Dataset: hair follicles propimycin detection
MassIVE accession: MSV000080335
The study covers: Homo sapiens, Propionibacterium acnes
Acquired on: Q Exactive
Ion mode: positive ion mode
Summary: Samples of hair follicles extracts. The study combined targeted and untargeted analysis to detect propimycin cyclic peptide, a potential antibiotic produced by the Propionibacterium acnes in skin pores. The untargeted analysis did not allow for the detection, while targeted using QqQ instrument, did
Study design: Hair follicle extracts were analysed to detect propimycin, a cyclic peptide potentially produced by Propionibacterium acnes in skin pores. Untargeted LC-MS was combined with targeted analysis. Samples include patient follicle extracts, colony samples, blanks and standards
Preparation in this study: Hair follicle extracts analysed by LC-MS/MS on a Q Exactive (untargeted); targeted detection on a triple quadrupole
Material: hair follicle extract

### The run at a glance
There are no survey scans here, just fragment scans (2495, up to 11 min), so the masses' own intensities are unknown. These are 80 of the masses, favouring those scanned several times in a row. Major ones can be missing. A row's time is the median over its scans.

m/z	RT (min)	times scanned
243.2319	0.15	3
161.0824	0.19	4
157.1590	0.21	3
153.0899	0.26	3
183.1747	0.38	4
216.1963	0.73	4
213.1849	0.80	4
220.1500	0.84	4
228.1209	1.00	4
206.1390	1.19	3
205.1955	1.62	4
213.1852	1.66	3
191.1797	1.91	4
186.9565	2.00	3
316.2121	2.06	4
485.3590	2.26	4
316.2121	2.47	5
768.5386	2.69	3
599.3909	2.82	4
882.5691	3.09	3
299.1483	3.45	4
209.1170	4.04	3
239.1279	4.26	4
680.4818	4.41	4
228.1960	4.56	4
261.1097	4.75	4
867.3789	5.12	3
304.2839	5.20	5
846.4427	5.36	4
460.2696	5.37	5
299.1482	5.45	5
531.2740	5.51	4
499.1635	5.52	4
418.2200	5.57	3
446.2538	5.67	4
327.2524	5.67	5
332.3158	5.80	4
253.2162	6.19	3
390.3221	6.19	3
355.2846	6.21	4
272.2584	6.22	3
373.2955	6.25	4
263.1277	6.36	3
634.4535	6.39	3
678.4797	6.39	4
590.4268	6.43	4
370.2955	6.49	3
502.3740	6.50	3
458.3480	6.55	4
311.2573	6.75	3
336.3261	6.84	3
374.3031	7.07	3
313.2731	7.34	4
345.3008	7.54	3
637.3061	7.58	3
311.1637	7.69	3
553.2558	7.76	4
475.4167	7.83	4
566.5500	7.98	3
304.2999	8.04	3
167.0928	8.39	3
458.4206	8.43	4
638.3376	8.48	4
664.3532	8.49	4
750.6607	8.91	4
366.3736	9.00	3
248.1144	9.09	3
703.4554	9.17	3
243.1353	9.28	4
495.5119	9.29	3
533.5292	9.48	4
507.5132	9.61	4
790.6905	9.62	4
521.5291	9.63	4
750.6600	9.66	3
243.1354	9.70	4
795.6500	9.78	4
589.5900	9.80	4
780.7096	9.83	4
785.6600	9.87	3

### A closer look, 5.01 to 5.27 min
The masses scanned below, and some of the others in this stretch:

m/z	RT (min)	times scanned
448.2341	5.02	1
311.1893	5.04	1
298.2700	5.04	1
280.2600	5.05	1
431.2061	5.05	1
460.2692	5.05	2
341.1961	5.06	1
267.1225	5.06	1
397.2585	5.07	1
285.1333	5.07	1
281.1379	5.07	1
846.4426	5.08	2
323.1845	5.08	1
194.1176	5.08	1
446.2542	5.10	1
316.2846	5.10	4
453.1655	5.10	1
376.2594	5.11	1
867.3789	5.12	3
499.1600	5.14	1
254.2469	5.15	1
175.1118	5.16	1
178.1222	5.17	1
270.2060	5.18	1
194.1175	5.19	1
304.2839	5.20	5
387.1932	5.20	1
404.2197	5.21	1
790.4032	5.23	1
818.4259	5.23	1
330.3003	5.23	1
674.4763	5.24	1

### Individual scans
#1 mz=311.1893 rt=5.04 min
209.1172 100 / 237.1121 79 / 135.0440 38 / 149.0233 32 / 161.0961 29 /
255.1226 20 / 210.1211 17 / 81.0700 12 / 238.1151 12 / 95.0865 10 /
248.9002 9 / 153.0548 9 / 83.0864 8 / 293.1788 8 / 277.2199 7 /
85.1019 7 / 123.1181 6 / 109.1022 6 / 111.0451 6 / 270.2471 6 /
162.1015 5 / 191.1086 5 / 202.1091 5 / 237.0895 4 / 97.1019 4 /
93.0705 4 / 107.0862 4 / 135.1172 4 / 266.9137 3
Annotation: By mass alone: 95.0865 C7H11+, 85.1019 C6H13+, 83.0864 C6H11+, 81.0700 C6H9+. Formula: undetermined. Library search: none.

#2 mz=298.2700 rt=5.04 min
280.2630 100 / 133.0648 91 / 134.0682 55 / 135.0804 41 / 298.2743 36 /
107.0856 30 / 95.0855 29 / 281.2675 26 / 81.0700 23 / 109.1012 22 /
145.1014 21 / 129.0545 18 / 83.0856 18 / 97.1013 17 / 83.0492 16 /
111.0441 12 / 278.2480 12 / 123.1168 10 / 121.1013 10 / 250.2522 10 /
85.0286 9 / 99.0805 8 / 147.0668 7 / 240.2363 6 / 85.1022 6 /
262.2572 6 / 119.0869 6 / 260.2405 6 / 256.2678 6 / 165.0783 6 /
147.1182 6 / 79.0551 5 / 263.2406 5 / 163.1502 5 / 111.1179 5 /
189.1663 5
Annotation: By mass alone: 97.1013 C7H13+, 95.0855 C7H11+, 83.0856 C6H11+, 83.0492 C5H7O+, 81.0700 C6H9+. Formula: undetermined. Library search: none.

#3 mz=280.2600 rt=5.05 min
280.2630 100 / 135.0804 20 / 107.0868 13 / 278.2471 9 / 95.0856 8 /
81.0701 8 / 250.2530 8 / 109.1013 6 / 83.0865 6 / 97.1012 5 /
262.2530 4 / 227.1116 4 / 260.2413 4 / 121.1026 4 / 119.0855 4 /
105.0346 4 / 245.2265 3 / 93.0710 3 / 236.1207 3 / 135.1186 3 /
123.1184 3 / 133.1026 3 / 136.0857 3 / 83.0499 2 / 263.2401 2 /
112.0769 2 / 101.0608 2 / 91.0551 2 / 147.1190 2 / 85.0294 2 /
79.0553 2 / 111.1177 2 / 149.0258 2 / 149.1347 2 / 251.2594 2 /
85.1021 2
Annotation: By mass alone: 85.1021 C6H13+. Formula: undetermined. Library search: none.

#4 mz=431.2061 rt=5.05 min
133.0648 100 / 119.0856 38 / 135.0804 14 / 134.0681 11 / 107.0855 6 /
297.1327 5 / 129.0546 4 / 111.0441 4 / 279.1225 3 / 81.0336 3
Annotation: Ion formula probably C24H31O7+. (p = 0.58)

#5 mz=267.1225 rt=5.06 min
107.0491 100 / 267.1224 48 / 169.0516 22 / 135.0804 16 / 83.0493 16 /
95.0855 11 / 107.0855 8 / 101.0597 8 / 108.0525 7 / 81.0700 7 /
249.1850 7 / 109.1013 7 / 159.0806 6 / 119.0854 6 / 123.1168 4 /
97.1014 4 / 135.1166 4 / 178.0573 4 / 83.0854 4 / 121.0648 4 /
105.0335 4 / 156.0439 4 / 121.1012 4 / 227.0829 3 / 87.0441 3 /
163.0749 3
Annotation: Neutral losses: C5H8O4 to 135.0804. Assigned product ions: 135.0804 C9H11O+, 107.0491 C7H7O+, 83.0493 C5H7O+. Ion formula probably C14H19O5+. (p = 0.69)

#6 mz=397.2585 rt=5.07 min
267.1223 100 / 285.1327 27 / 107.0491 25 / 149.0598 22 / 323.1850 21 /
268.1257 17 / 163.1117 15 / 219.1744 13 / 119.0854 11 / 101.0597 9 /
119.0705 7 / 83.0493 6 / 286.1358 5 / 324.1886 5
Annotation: Assigned product ions: 323.1850 C18H27O5+, 285.1327 C14H21O6+, 267.1223 C14H19O5+, 163.1117 C11H15O+, 149.0598 C9H9O2+, 107.0491 C7H7O+. Likely CC(C)(C)c1cc(CCC(=O)OCC(CO)(CO)CO)cc(C(C)(C)C)c1O (C22H36O6, [M+H]+). (p = 0.70).
Candidates for C22H36O6 [M+H]+, with the chance of each:
CC(C)(C)c1cc(CCC(=O)OCC(CO)(CO)CO)cc(C(C)(C)C)c1O, p=0.70
CC(C)(C)c1cc(CCC(=O)C(O)C(CO)(CO)CO)cc(C(C)(C)C)c1O, p=0.03
not listed, p=0.27

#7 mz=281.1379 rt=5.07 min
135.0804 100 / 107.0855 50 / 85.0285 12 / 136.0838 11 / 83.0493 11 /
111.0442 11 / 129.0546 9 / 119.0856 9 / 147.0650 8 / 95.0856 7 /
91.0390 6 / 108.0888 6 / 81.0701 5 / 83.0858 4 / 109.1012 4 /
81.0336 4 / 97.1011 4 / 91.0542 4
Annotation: Fragments: 135.0804 C9H11O+, 107.0855 C8H11+, 85.0285 C4H5O2+. The ion is C15H21O5+. (p = 0.99).
Candidates for C15H22O6 [M+H-H2O]+, with the chance of each:
Cc1ccc(C2OC(CO)C(O)C(C(O)CO)O2)cc1C, p=0.09
Cc1ccc(C2OCC(O)C(C(O)C(O)CO)O2)c(C)c1, p=0.05
not listed, p=0.86

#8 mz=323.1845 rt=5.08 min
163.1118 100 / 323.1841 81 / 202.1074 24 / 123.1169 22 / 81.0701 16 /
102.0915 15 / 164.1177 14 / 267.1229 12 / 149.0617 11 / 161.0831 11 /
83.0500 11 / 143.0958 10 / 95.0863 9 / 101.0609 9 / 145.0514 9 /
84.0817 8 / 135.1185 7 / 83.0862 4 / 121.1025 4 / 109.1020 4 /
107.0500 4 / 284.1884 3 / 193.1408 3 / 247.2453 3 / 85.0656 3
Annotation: Neutral losses: C4H8 to 267.1229. Ion formula probably C18H27O5+. This ion alone may not settle the call. (p = 0.68)

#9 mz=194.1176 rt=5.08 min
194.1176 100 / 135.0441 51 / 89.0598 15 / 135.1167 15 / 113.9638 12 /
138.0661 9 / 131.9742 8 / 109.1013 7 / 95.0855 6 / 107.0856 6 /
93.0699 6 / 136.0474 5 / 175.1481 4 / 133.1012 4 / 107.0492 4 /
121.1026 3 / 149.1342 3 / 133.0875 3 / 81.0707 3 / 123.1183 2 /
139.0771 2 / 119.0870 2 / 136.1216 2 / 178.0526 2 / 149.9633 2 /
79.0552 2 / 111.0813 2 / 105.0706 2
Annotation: Fragment formulas: 135.0441 C8H7O2+, 133.1012 C10H13+, 109.1013 C8H13+, 107.0856 C8H11+, 95.0855 C7H11+, 93.0699 C7H9+. The ion is C11H16NO2+. (p = 0.99)

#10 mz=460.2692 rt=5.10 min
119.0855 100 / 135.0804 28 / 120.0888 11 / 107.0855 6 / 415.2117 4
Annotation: By mass alone: 119.0855 C9H11+, 107.0855 C8H11+. Formula: undetermined. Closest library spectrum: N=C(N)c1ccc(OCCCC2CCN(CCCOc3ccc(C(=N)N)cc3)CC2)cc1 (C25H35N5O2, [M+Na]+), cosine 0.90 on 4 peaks; too weak to name it.

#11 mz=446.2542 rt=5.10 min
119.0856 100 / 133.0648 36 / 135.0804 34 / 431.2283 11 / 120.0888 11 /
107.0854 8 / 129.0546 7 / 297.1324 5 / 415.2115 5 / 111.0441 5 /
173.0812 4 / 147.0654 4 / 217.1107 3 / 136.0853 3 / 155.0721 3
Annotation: Assigned product ions: 135.0804 C9H11O+, 133.0648 C9H9O+, 119.0856 C9H11+, 107.0854 C8H11+. Ion C25H36NO6+, likely [M+NH4]+ of C25H32O6; structure open. (p = 0.87).
Candidates for C25H32O6 [M+NH4]+, with the chance of each:
Cc1ccc(C2OC(C(O)CO)C3OC(c4ccc(C)c(C)c4)OC(C)C3O2)cc1C, p=0.13
Cc1ccc(C2OC3COC(c4ccc(C(C)C)cc4)OC3C(C(O)CO)O2)cc1C, p=0.09
Cc1ccc(C2OCC3OC(c4ccc(C(C)C)cc4)OC(C(O)CO)C3O2)cc1C, p=0.05
not listed, p=0.73

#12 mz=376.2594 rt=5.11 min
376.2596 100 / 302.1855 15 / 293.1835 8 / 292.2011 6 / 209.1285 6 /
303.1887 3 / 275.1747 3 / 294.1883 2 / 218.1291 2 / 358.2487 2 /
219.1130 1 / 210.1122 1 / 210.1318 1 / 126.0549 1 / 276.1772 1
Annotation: Neutral losses: H2O to 358.2487. Fragments: 358.2487 C21H32N3O2+, 302.1855 C17H24N3O2+, 292.2011 C16H26N3O2+, 275.1747 C16H23N2O2+, 218.1291 C12H16N3O+, 209.1285 C11H17N2O2+. Tentatively CC(C)(C)C(=O)Nc1cc(NC(=O)C(C)(C)C)cc(NC(=O)C(C)(C)C)c1 (C21H33N3O3, [M+H]+). (p = 0.69). Class: Benzene and substituted derivatives.
Candidates for C21H33N3O3 [M+H]+, with the chance of each:
CC(C)(C)C(=O)Nc1cc(NC(=O)C(C)(C)C)cc(NC(=O)C(C)(C)C)c1, p=0.69
not listed, p=0.31

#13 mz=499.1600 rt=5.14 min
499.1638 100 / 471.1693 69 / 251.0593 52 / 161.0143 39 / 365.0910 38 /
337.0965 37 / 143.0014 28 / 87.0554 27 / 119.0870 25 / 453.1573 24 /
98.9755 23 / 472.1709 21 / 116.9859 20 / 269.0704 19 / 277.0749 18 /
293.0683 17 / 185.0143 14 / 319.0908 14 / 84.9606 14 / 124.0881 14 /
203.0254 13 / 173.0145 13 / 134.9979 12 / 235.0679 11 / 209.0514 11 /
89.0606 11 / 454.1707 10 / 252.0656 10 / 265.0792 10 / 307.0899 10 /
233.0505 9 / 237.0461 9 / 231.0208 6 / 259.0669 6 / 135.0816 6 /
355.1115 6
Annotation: Likely metal adduct ion. (p = 0.62)

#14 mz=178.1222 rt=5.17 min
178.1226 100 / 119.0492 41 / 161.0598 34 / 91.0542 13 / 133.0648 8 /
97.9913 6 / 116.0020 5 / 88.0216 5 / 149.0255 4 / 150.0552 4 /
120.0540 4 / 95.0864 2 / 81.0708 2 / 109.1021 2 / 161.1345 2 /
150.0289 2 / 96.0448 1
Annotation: Fragment formulas: 133.0648 C9H9O+, 119.0492 C8H7O+, 91.0542 C7H7+. The ion is C11H16NO+. (p = 1.00)

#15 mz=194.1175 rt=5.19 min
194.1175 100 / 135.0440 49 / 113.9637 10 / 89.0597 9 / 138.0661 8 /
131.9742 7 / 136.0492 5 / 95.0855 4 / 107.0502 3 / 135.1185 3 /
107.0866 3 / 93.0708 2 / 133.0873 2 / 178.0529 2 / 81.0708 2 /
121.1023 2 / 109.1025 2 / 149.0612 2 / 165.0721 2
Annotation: Peaks explained: 135.0440 C8H7O2+, 107.0502 C7H7O+, 95.0855 C7H11+. The ion is C11H16NO2+. (p = 0.99)

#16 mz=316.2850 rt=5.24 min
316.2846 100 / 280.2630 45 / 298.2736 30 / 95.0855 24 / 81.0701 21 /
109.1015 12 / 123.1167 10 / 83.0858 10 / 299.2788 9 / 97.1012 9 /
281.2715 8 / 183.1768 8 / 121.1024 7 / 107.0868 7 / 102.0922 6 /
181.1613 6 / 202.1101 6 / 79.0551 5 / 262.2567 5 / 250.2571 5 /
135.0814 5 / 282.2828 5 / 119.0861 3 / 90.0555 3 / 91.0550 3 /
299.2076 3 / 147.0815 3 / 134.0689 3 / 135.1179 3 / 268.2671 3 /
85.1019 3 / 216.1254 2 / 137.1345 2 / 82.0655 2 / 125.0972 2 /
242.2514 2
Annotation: Fragment formulas: 298.2736 C18H36NO2+, 280.2630 C18H34NO+. Ion C18H38NO3+, likely [M+H]+ of C18H37NO3; structure open. (p = 0.87)

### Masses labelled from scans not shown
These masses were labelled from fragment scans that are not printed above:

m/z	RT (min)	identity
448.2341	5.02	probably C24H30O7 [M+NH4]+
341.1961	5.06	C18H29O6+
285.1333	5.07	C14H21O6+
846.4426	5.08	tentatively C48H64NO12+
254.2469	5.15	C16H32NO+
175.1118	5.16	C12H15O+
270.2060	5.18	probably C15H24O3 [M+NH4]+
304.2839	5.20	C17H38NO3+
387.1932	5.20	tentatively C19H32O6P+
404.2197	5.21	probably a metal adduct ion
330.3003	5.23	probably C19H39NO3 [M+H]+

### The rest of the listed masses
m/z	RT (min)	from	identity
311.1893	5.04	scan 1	unknown
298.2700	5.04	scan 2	unknown
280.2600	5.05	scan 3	unknown
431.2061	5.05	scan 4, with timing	probably [M+H]+ of the molecule that gives 448.2341 (C24H30O7)
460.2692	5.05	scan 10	unknown
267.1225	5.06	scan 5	tentatively C14H19O5+
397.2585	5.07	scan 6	likely CC(C)(C)c1cc(CCC(=O)OCC(CO)(CO)CO)cc(C(C)(C)C)c1O, C22H36O6 [M+H]+, usually a lab contaminant
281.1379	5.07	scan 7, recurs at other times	C15H21O5+ (perhaps background, or a peak's tail)
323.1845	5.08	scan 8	tentatively C18H27O5+
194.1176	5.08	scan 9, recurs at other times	C11H16NO2+ (perhaps background, or a peak's tail)
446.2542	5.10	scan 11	probably C25H32O6 [M+NH4]+
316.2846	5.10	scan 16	probably C18H37NO3 [M+H]+
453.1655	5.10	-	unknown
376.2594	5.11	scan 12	tentatively CC(C)(C)C(=O)Nc1cc(NC(=O)C(C)(C)C)cc(NC(=O)C(C)(C)C)c1, C21H33N3O3 [M+H]+, usually a lab contaminant
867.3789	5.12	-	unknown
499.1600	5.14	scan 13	probably a metal adduct ion
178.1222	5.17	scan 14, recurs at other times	C11H16NO+ (perhaps background, or a peak's tail)
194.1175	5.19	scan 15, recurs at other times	C11H16NO2+ (perhaps background, or a peak's tail)
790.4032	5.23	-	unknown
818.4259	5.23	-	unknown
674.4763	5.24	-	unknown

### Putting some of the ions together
- At 5.02 min, 2 masses probably come from one molecule, C24H30O7: 448.2341 [M+NH4]+ and 431.2061 [M+H]+.